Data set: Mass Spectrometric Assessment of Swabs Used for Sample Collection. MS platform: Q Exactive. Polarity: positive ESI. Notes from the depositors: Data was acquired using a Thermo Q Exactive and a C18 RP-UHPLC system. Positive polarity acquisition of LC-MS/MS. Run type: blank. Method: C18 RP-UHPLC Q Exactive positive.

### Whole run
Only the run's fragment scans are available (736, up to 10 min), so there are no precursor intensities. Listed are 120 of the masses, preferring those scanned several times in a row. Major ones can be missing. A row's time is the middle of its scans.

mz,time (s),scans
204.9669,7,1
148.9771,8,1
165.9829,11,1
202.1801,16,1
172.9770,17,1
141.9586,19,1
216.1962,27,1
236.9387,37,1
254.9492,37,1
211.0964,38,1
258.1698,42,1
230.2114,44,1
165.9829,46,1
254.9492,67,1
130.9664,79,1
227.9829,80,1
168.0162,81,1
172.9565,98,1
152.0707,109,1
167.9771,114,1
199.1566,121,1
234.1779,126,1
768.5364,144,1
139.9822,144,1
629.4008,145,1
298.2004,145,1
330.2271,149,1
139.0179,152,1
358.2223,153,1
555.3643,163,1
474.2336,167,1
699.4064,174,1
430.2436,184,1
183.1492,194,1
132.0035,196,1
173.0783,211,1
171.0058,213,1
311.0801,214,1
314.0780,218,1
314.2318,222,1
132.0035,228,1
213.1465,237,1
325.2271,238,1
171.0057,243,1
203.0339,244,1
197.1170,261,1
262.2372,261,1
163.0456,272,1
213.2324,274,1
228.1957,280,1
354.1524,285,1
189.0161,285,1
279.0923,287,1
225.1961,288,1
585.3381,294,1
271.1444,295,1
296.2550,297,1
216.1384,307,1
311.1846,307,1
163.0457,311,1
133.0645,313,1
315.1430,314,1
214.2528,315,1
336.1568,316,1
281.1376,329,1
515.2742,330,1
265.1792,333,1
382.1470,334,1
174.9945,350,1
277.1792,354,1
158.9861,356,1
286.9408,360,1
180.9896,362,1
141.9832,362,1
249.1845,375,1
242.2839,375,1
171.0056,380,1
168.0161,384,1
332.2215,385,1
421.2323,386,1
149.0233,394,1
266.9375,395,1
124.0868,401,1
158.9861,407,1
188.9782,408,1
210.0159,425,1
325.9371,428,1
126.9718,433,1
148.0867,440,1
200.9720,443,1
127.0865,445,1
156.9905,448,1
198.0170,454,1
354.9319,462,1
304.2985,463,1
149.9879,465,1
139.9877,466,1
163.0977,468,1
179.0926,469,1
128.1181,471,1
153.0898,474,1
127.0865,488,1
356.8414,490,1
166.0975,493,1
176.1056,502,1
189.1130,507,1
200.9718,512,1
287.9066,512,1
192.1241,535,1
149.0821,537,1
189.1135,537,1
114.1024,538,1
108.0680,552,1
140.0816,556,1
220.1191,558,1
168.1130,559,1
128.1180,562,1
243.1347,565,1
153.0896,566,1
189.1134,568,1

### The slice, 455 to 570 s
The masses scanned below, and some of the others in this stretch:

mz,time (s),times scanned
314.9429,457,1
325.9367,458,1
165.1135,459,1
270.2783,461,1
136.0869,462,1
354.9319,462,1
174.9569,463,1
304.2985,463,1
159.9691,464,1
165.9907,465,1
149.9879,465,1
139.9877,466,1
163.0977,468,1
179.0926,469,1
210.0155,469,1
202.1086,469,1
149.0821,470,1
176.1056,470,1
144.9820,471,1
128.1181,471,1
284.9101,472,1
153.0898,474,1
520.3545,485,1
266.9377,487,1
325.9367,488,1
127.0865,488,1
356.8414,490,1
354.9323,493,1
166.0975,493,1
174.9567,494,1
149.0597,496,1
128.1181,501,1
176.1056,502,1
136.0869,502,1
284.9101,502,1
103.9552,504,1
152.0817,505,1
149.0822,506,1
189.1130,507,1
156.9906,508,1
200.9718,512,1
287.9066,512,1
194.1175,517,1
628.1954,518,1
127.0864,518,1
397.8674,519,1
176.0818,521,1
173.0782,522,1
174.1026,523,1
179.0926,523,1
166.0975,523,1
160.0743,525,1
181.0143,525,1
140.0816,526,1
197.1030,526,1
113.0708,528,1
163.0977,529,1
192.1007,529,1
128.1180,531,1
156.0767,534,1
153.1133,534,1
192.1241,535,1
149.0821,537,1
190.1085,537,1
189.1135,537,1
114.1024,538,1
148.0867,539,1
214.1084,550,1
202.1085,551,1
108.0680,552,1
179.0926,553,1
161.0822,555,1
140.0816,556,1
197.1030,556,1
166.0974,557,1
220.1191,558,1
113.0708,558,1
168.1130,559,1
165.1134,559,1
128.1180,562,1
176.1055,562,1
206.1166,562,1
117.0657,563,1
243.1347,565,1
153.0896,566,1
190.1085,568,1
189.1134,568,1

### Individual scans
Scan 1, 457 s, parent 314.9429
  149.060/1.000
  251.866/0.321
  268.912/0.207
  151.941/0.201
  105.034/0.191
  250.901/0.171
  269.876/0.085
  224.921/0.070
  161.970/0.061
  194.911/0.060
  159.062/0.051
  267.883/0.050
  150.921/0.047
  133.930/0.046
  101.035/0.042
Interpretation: Reads as inorganic or metal-containing ion. (p = 0.80)

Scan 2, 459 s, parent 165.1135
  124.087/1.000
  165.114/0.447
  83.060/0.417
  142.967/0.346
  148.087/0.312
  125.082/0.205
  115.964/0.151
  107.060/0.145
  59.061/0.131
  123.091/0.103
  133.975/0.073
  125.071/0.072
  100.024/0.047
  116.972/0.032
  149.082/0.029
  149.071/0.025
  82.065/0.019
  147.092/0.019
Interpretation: Ion formula C8H13N4+; adduct and structure open. (p = 1.00).
Peaks: 59.061 C2H7N2+; 83.060 C4H7N2+; 107.060 C6H7N2+; 123.091 C7H11N2+; 124.087 C6H10N3+; 125.082 C5H9N4+; 148.087 C8H10N3+; 165.114 C8H13N4+ precursor

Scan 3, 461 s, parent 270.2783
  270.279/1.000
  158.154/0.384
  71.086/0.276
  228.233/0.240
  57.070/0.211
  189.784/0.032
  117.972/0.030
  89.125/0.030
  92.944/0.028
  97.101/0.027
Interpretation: C17H36NO+; most likely C17H35NO as [M+H]+. No structure assigned. (p = 0.94).
Peaks: 57.070 C4H9+; 71.086 C5H11+; 97.101 C7H13+; 158.154 C9H20NO+; 228.233 C14H30NO+; 270.279 C17H36NO+ precursor
Chance of each structure for C17H35NO [M+H]+: 28% N,N-bis(2-ethylhexyl)formamide, CCCCC(CC)CN(C=O)CC(CC)CCCC; 6% N,N-dioctylformamide, CCCCCCCCN(C=O)CCCCCCCC; 4% N-octylnonanamide, CCCCCCCCNC(=O)CCCCCCCC; 62% something else

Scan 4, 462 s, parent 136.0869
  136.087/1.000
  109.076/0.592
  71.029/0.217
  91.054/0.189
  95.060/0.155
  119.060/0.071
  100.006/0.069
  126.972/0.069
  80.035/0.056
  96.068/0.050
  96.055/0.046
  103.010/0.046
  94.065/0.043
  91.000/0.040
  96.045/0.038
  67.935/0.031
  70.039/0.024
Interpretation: Ion formula C7H10N3+; adduct and structure open. (p = 1.00).
Peaks: 94.065 C6H8N+; 95.060 C5H7N2+; 96.055 C4H6N3+; 109.076 C6H9N2+; 119.060 C7H7N2+; 136.087 C7H10N3+ precursor

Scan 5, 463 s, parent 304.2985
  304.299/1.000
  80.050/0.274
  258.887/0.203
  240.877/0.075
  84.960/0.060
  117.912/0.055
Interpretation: Best ion formula, uncertain: C21H38N+. This scan alone may not settle the call.

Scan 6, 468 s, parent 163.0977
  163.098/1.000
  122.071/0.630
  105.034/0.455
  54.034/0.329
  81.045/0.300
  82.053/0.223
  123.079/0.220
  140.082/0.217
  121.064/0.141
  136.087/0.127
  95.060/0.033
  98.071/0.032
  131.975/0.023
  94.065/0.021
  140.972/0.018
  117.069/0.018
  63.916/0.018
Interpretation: Ion formula C8H11N4+; adduct and structure open. (p = 1.00).
Peaks: 54.034 C3H4N+; 81.045 C4H5N2+; 95.060 C5H7N2+; 98.071 C4H8N3+; 121.064 C6H7N3+•; 122.071 C6H8N3+; 123.079 C6H9N3+•; 136.087 C7H10N3+; 163.098 C8H11N4+ precursor

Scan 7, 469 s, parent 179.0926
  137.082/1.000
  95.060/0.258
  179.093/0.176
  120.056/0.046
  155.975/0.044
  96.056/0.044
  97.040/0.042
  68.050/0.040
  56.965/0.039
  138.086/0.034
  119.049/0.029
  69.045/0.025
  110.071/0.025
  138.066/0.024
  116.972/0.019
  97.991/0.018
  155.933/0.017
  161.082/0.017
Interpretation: Ion formula C8H11N4O+; adduct and structure open. (p = 1.00).
Peaks: 68.050 C4H6N+; 95.060 C5H7N2+; 96.056 C4H6N3+; 97.040 C4H5N2O+; 120.056 C6H6N3+; 137.082 C6H9N4+; 179.093 C8H11N4O+ precursor

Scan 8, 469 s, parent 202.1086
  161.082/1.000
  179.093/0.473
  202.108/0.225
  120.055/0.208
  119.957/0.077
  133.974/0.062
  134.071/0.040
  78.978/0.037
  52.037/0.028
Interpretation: Ion formula C10H12N5+; adduct and structure open. (p = 0.99).
Peaks: 120.055 C6H6N3+; 161.082 C8H9N4+; 202.108 C10H12N5+ precursor

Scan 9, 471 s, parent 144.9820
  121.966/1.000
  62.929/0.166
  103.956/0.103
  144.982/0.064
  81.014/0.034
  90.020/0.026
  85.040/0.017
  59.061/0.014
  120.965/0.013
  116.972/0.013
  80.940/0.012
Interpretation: Reads as inorganic or metal-containing ion. (p = 0.80)

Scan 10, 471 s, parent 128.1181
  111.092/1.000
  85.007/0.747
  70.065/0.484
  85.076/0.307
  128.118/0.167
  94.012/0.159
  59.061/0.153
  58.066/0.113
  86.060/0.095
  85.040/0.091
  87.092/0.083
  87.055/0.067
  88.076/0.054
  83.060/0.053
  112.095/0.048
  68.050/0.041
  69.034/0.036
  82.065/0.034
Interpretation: Ion formula C6H14N3+; adduct and structure open. (p = 0.99).
Peaks: 58.066 C3H8N+; 59.061 C2H7N2+; 68.050 C4H6N+; 70.065 C4H8N+; 83.060 C4H7N2+; 85.076 C4H9N2+; 87.092 C4H11N2+; 111.092 C6H11N2+; 128.118 C6H14N3+ precursor
Chance of each structure for C6H13N3 [M+H]+: 22% 3-(3-aminopropylamino)propanenitrile, N#CCCNCCCN; 4% (2-methyl-1,4,5,6-tetrahydropyrimidin-6-yl)methanamine, CC1=NCCC(CN)N1; 74% something else

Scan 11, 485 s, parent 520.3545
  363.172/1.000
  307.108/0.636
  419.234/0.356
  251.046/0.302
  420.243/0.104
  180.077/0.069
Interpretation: Tentatively bis(2,4-ditert-butylphenyl) ethyl phosphate, CCOP(=O)(Oc1ccc(C(C)(C)C)cc1C(C)(C)C)Oc1ccc(C(C)(C)C)cc1C(C)(C)C (C30H47O4P, [M+NH4]+). (p = 0.65).
Peaks: 251.046 C12H12O4P+; 307.108 C16H20O4P+; 363.172 C20H28O4P+; 419.234 C24H36O4P+; 420.243 C24H37O4P+•
Chance of each structure for C30H47O4P [M+NH4]+: 65% bis(2,4-ditert-butylphenyl) ethyl phosphate, CCOP(=O)(Oc1ccc(C(C)(C)C)cc1C(C)(C)C)Oc1ccc(C(C)(C)C)cc1C(C)(C)C; 35% something else

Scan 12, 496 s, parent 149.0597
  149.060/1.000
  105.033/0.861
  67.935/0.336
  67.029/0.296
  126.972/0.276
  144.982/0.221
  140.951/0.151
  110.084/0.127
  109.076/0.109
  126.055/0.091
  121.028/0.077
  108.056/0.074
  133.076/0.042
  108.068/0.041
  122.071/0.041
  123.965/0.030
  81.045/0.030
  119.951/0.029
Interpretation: C9H9O2+; most likely C9H8O2 as [M+H]+. No structure assigned.

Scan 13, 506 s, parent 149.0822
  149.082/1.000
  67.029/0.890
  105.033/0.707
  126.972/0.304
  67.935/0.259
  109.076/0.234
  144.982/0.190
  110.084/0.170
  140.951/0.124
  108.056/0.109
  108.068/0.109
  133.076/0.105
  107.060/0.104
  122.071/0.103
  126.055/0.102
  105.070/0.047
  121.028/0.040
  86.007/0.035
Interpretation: Best ion formula, uncertain: C7H9N4+.

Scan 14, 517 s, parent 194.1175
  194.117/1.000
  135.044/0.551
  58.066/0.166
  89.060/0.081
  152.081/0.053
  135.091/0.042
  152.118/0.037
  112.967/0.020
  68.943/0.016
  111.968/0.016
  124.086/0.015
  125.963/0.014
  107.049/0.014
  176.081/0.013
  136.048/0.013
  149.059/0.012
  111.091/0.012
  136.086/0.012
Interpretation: Ion formula C11H16NO2+; adduct and structure open. (p = 1.00).
Peaks: 58.066 C3H8N+; 135.044 C8H7O2+; 194.117 C11H16NO2+ precursor
Chance of each structure for C11H16NO2 [M]+: 41% (4-carboxyphenyl)methyl-trimethylazanium, C[N+](C)(C)Cc1ccc(C(=O)O)cc1; 59% something else

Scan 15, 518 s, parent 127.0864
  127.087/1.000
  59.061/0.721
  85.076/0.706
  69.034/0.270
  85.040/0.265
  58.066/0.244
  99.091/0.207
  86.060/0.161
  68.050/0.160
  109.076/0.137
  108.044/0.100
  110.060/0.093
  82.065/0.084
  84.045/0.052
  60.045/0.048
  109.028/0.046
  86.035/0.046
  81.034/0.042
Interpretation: Ion formula C6H11N2O+; adduct and structure open. (p = 1.00).
Peaks: 58.066 C3H8N+; 59.061 C2H7N2+; 60.045 C2H6NO+; 68.050 C4H6N+; 69.034 C4H5O+; 81.034 C5H5O+; 82.065 C5H8N+; 84.045 C4H6NO+; 85.040 C3H5N2O+; 85.076 C4H9N2+; 86.060 C4H8NO+; 99.091 C5H11N2+; 109.076 C6H9N2+; 110.060 C6H8NO+; 127.087 C6H11N2O+ precursor

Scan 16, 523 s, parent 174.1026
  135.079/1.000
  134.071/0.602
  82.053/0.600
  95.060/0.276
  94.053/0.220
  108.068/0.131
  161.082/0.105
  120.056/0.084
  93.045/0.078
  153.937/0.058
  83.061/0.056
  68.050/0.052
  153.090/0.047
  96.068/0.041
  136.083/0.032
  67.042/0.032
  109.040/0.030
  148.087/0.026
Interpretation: C10H12N3+; most likely C10H11N3 as [M+H]+. No structure assigned. (p = 0.87).
Peaks: 68.050 C4H6N+; 83.061 C4H7N2+; 93.045 C5H5N2+; 94.053 C5H6N2+•; 95.060 C5H7N2+; 108.068 C6H8N2+•; 120.056 C6H6N3+; 134.071 C7H8N3+; 135.079 C7H9N3+•
Chance of each structure for C10H11N3 [M+H]+: 9% 1-prop-2-ynyl-4,6-dihydro-3aH-benzimidazol-5-imine, C#CCN1C=NC2CC(=N)CC=C21; 4% 6-prop-2-ynyl-7,8-dihydro-5H-pyrido[3,4-b]pyrazine, C#CCN1CCc2nccnc2C1; 3% 3-prop-2-ynyl-4,5-dihydrobenzimidazol-2-amine, C#CCn1c(N)nc2c1CCC=C2; 84% something else

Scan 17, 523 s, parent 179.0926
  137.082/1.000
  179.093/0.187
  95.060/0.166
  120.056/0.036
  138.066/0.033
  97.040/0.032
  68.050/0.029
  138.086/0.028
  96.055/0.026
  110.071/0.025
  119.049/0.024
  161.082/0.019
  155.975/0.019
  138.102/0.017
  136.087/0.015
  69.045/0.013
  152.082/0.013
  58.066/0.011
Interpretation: Ion formula C8H11N4O+; adduct and structure open. (p = 1.00).
Peaks: 95.060 C5H7N2+; 137.082 C6H9N4+; 179.093 C8H11N4O+ precursor

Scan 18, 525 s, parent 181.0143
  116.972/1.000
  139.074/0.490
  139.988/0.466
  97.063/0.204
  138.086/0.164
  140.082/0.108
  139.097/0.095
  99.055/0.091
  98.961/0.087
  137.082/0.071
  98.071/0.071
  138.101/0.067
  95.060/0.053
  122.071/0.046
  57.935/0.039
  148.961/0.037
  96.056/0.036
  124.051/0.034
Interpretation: Likely nickel adduct ion: NiC6H9N3+. (p = 0.60)

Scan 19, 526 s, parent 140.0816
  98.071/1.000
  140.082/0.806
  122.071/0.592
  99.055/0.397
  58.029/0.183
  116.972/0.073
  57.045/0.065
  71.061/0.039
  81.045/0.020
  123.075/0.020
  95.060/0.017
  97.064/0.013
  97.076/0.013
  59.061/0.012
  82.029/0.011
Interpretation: Ion formula C6H10N3O+; adduct and structure open. (p = 1.00). Likely class: Organonitrogen compounds.
Peaks: 57.045 C2H5N2+; 58.029 C2H4NO+; 98.071 C4H8N3+; 99.055 C4H7N2O+; 122.071 C6H8N3+; 140.082 C6H10N3O+ precursor

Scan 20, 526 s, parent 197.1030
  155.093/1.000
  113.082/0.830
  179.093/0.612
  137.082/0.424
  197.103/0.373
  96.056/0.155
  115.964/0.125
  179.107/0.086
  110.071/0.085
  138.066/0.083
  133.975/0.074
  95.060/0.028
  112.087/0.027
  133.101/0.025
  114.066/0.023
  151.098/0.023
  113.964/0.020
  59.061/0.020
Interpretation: C8H13N4O2+; most likely C8H12N4O2 as [M+H]+. No structure assigned. (p = 0.97).
Peaks: 96.056 C4H6N3+; 110.071 C5H8N3+; 113.082 C4H9N4+; 137.082 C6H9N4+; 138.066 C6H8N3O+; 155.093 C6H11N4O+; 179.093 C8H11N4O+; 197.103 C8H13N4O2+ precursor

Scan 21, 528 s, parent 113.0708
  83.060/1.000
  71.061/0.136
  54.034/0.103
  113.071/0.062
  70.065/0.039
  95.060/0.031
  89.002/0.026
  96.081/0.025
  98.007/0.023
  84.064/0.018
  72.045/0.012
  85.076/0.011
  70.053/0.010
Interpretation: Ion formula C5H9N2O+; adduct and structure open. (p = 1.00).
Peaks: 54.034 C3H4N+; 71.061 C3H7N2+; 83.060 C4H7N2+; 113.071 C5H9N2O+ precursor
Chance of each structure for C5H8N2O [M+H]+: 17% 2H-pyrimidin-1-ylmethanol, OCN1C=CC=NC1; 3% N#CCCN1COC1 (in silico); 80% something else

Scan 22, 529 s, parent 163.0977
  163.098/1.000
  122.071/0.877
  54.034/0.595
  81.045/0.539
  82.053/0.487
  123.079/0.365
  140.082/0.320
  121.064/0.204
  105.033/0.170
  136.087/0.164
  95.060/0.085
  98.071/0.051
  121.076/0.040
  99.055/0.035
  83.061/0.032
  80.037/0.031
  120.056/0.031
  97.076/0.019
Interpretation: Ion formula C8H11N4+; adduct and structure open. (p = 1.00).
Peaks: 54.034 C3H4N+; 81.045 C4H5N2+; 95.060 C5H7N2+; 98.071 C4H8N3+; 121.064 C6H7N3+•; 121.076 C7H9N2+; 122.071 C6H8N3+; 123.079 C6H9N3+•; 136.087 C7H10N3+; 163.098 C8H11N4+ precursor

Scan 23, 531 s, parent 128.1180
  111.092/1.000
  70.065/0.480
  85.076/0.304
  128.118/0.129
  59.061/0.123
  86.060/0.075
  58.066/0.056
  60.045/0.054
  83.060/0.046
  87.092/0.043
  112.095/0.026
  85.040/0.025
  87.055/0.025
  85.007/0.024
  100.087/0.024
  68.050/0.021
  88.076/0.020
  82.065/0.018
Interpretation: Ion formula C6H14N3+; adduct and structure open. (p = 1.00).
Peaks: 58.066 C3H8N+; 59.061 C2H7N2+; 70.065 C4H8N+; 83.060 C4H7N2+; 85.076 C4H9N2+; 87.092 C4H11N2+; 111.092 C6H11N2+; 128.118 C6H14N3+ precursor

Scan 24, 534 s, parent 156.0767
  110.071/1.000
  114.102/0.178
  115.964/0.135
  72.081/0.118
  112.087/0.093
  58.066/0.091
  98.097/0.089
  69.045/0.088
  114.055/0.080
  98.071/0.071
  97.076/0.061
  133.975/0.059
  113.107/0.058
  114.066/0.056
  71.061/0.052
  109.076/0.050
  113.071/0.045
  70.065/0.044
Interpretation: C6H10N3O2+; most likely C6H9N3O2 as [M+H]+. No structure assigned. (p = 0.90).
Peaks: 58.066 C3H8N+; 69.045 C3H5N2+; 70.065 C4H8N+; 71.061 C3H7N2+; 72.081 C4H10N+; 97.076 C5H9N2+; 98.071 C4H8N3+; 110.071 C5H8N3+; 112.087 C5H10N3+; 113.071 C5H9N2O+; 114.055 C5H8NO2+; 114.066 C4H8N3O+
Chance of each structure for C6H9N3O2 [M+H]+: 41% histidine, NC(Cc1c[nH]cn1)C(=O)O; 59% something else

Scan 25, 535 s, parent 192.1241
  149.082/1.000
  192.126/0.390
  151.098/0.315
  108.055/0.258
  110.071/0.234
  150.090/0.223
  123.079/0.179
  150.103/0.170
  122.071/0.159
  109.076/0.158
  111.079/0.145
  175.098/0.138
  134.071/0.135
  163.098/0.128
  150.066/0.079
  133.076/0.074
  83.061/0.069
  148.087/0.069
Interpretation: Ion formula C9H14N5+; adduct and structure open. (p = 0.99).
Peaks: 83.061 C4H7N2+; 108.055 C5H6N3+; 109.076 C6H9N2+; 110.071 C5H8N3+; 122.071 C6H8N3+; 123.079 C6H9N3+•; 133.076 C8H9N2+; 134.071 C7H8N3+; 148.087 C8H10N3+; 149.082 C7H9N4+; 150.090 C7H10N4+•; 150.103 C8H12N3+; 151.098 C7H11N4+; 163.098 C8H11N4+; 175.098 C9H11N4+; 192.126 C9H14N5+ precursor

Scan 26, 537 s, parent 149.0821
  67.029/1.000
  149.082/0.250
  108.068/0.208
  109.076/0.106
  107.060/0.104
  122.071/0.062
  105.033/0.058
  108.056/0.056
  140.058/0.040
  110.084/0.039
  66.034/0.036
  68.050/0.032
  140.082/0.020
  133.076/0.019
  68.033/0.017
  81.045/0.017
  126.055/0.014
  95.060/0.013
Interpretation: Ion formula C7H9N4+; adduct and structure open. (p = 1.00).
Peaks: 67.029 C3H3N2+; 107.060 C6H7N2+; 108.056 C5H6N3+; 108.068 C6H8N2+•; 109.076 C6H9N2+; 122.071 C6H8N3+; 149.082 C7H9N4+ precursor

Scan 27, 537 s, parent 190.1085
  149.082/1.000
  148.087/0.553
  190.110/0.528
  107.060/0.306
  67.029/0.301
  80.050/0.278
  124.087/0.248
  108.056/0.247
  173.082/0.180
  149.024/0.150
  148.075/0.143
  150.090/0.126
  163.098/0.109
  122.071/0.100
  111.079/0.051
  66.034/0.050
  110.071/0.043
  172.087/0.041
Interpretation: Ion formula C9H12N5+; adduct and structure open. (p = 0.99).
Peaks: 66.034 C4H4N+; 67.029 C3H3N2+; 80.050 C5H6N+; 107.060 C6H7N2+; 108.056 C5H6N3+; 110.071 C5H8N3+; 122.071 C6H8N3+; 124.087 C6H10N3+; 148.075 C7H8N4+•; 148.087 C8H10N3+; 149.082 C7H9N4+; 150.090 C7H10N4+•; 163.098 C8H11N4+; 173.082 C9H9N4+; 190.110 C9H12N5+ precursor

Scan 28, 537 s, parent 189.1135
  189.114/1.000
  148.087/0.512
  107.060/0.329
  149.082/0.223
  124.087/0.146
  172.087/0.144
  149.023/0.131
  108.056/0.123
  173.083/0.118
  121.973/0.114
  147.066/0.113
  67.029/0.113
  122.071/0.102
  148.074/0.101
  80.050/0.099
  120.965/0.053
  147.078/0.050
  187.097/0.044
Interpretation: Ion formula C10H13N4+; adduct and structure open. (p = 0.97).
Peaks: 67.029 C3H3N2+; 80.050 C5H6N+; 107.060 C6H7N2+; 108.056 C5H6N3+; 122.071 C6H8N3+; 124.087 C6H10N3+; 147.066 C7H7N4+; 148.074 C7H8N4+•; 148.087 C8H10N3+; 149.082 C7H9N4+; 172.087 C10H10N3+; 173.083 C9H9N4+; 189.114 C10H13N4+ precursor

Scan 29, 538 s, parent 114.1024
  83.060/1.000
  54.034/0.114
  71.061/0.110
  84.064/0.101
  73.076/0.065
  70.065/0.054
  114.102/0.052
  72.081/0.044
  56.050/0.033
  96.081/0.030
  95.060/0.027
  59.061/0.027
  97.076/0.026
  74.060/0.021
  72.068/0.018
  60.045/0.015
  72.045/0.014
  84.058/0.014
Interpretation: C5H12N3+; most likely C5H11N3 as [M+H]+. No structure assigned. (p = 0.92).
Peaks: 54.034 C3H4N+; 70.065 C4H8N+; 71.061 C3H7N2+; 72.081 C4H10N+; 73.076 C3H9N2+; 83.060 C4H7N2+; 114.102 C5H12N3+ precursor

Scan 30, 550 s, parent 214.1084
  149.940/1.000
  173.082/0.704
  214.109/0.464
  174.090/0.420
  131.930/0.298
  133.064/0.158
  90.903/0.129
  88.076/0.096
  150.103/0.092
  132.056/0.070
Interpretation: Best ion formula, uncertain: C11H12N5+. This spectrum alone may not be enough to confirm it.

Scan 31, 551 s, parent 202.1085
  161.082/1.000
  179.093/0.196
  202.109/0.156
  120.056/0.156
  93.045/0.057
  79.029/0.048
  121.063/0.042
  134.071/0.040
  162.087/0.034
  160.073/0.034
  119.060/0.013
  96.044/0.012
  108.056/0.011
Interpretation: Ion formula C10H12N5+; adduct and structure open. (p = 1.00).
Peaks: 79.029 C4H3N2+; 93.045 C5H5N2+; 120.056 C6H6N3+; 161.082 C8H9N4+; 202.109 C10H12N5+ precursor

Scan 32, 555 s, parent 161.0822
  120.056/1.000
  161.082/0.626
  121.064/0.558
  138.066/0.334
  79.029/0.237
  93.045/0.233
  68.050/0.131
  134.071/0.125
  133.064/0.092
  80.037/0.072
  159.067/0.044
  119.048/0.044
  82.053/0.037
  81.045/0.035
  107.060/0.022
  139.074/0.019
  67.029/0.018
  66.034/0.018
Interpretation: Ion formula C8H9N4+; adduct and structure open. (p = 1.00).
Peaks: 68.050 C4H6N+; 79.029 C4H3N2+; 93.045 C5H5N2+; 120.056 C6H6N3+; 121.064 C6H7N3+•; 134.071 C7H8N3+; 161.082 C8H9N4+ precursor

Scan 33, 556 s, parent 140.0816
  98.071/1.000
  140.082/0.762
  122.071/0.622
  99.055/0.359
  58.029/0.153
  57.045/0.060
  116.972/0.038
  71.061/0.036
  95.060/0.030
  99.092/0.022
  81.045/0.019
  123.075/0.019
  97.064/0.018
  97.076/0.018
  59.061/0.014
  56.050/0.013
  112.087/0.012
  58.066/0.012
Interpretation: Ion formula C6H10N3O+; adduct and structure open. (p = 1.00). Likely class: Organonitrogen compounds.
Peaks: 57.045 C2H5N2+; 58.029 C2H4NO+; 98.071 C4H8N3+; 99.055 C4H7N2O+; 122.071 C6H8N3+; 140.082 C6H10N3O+ precursor

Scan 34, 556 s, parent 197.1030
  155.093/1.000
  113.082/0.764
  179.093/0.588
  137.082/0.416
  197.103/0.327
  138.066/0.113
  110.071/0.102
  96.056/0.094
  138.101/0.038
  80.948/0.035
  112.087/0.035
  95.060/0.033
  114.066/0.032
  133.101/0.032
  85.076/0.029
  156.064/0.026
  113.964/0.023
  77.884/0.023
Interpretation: C8H13N4O2+; most likely C8H12N4O2 as [M+H]+. No structure assigned. (p = 0.97).
Peaks: 96.056 C4H6N3+; 110.071 C5H8N3+; 113.082 C4H9N4+; 137.082 C6H9N4+; 138.066 C6H8N3O+; 155.093 C6H11N4O+; 179.093 C8H11N4O+; 197.103 C8H13N4O2+ precursor

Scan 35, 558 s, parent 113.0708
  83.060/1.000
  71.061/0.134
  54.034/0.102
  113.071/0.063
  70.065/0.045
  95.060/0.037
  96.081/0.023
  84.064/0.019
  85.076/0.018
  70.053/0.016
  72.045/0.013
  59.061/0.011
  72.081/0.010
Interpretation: Ion formula C5H9N2O+; adduct and structure open. (p = 1.00).
Peaks: 54.034 C3H4N+; 70.065 C4H8N+; 71.061 C3H7N2+; 83.060 C4H7N2+; 113.071 C5H9N2O+ precursor
Chance of each structure for C5H8N2O [M+H]+: 17% 2H-pyrimidin-1-ylmethanol, OCN1C=CC=NC1; 3% N#CCCN1COC1 (in silico); 80% something else

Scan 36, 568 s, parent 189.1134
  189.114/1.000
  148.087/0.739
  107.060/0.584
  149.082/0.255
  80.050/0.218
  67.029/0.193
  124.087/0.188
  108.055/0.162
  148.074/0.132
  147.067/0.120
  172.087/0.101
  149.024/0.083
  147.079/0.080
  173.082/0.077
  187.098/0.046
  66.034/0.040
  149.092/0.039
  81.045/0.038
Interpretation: Ion formula C10H13N4+; adduct and structure open. (p = 0.97).
Peaks: 66.034 C4H4N+; 67.029 C3H3N2+; 80.050 C5H6N+; 81.045 C4H5N2+; 107.060 C6H7N2+; 108.055 C5H6N3+; 124.087 C6H10N3+; 147.067 C7H7N4+; 147.079 C8H9N3+•; 148.074 C7H8N4+•; 148.087 C8H10N3+; 149.082 C7H9N4+; 172.087 C10H10N3+; 173.082 C9H9N4+; 189.114 C10H13N4+ precursor

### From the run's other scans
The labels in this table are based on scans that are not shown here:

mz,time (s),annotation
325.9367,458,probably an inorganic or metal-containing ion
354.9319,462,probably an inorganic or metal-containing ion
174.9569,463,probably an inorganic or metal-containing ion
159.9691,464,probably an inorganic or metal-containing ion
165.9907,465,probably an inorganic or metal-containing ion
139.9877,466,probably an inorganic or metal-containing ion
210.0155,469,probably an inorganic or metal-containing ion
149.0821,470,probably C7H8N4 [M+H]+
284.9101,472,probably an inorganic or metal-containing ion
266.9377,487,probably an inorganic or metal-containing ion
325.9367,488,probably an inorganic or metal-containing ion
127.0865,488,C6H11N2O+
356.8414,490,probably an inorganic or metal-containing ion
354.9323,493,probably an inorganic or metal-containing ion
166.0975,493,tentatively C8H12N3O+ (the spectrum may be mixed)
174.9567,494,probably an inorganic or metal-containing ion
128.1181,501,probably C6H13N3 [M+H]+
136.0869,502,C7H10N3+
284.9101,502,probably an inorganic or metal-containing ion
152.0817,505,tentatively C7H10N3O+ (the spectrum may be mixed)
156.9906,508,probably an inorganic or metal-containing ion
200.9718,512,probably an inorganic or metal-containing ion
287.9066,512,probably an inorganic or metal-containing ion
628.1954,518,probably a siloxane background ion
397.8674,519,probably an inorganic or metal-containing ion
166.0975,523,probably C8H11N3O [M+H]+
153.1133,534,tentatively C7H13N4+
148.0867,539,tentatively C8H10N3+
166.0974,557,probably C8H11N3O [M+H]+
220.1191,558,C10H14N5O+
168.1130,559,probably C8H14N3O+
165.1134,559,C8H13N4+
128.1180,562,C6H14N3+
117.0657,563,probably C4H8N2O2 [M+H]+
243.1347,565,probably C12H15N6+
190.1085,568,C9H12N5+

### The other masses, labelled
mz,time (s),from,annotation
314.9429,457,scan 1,probably an inorganic or metal-containing ion
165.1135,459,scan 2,C8H13N4+
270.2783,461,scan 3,probably C17H35NO [M+H]+
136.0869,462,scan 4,C7H10N3+
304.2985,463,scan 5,tentatively C21H38N+
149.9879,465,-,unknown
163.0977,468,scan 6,C8H11N4+
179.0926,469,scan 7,C8H11N4O+
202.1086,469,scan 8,C10H12N5+
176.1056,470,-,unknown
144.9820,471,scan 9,probably an inorganic or metal-containing ion
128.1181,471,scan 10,C6H14N3+
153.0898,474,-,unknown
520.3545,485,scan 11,"tentatively bis(2,4-ditert-butylphenyl) ethyl phosphate, C30H47O4P [M+NH4]+, usually a lab contaminant"
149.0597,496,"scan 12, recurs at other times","probably C9H8O2 [M+H]+ (perhaps background, or a peak's tail)"
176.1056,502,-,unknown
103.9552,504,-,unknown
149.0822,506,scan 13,tentatively C7H9N4+
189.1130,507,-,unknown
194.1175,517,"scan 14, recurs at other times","C11H16NO2+ (perhaps background, or a peak's tail)"
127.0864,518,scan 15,C6H11N2O+
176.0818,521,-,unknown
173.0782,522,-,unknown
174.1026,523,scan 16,probably C10H11N3 [M+H]+
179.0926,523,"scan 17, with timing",probably [M+H-H2O]+ of the molecule that gives 197.1030 (C8H12N4O2)
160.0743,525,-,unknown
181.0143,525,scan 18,probably a nickel adduct ion
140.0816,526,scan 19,C6H10N3O+
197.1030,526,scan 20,probably C8H12N4O2 [M+H]+
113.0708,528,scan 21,C5H9N2O+
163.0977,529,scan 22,C8H11N4+
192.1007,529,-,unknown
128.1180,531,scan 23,C6H14N3+
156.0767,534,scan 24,probably C6H9N3O2 [M+H]+
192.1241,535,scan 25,C9H14N5+
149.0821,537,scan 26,C7H9N4+
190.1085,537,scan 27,C9H12N5+
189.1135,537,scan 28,C10H13N4+
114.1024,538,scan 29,probably C5H11N3 [M+H]+
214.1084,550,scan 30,tentatively C11H12N5+
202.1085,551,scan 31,C10H12N5+
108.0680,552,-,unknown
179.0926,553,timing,probably [M+H-H2O]+ of the molecule that gives 197.1030 (C8H12N4O2)
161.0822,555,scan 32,C8H9N4+
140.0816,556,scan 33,C6H10N3O+
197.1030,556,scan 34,probably C8H12N4O2 [M+H]+
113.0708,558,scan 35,C5H9N2O+
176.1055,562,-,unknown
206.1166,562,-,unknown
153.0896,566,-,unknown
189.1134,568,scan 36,C10H13N4+

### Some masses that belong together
- At 526 s, 2 masses probably come from one molecule, C8H12N4O2: 197.1030 [M+H]+ and 179.0926 [M+H-H2O]+.
- At 556 s, 2 masses probably come from one molecule, C8H12N4O2: 197.1030 [M+H]+ and 179.0926 [M+H-H2O]+.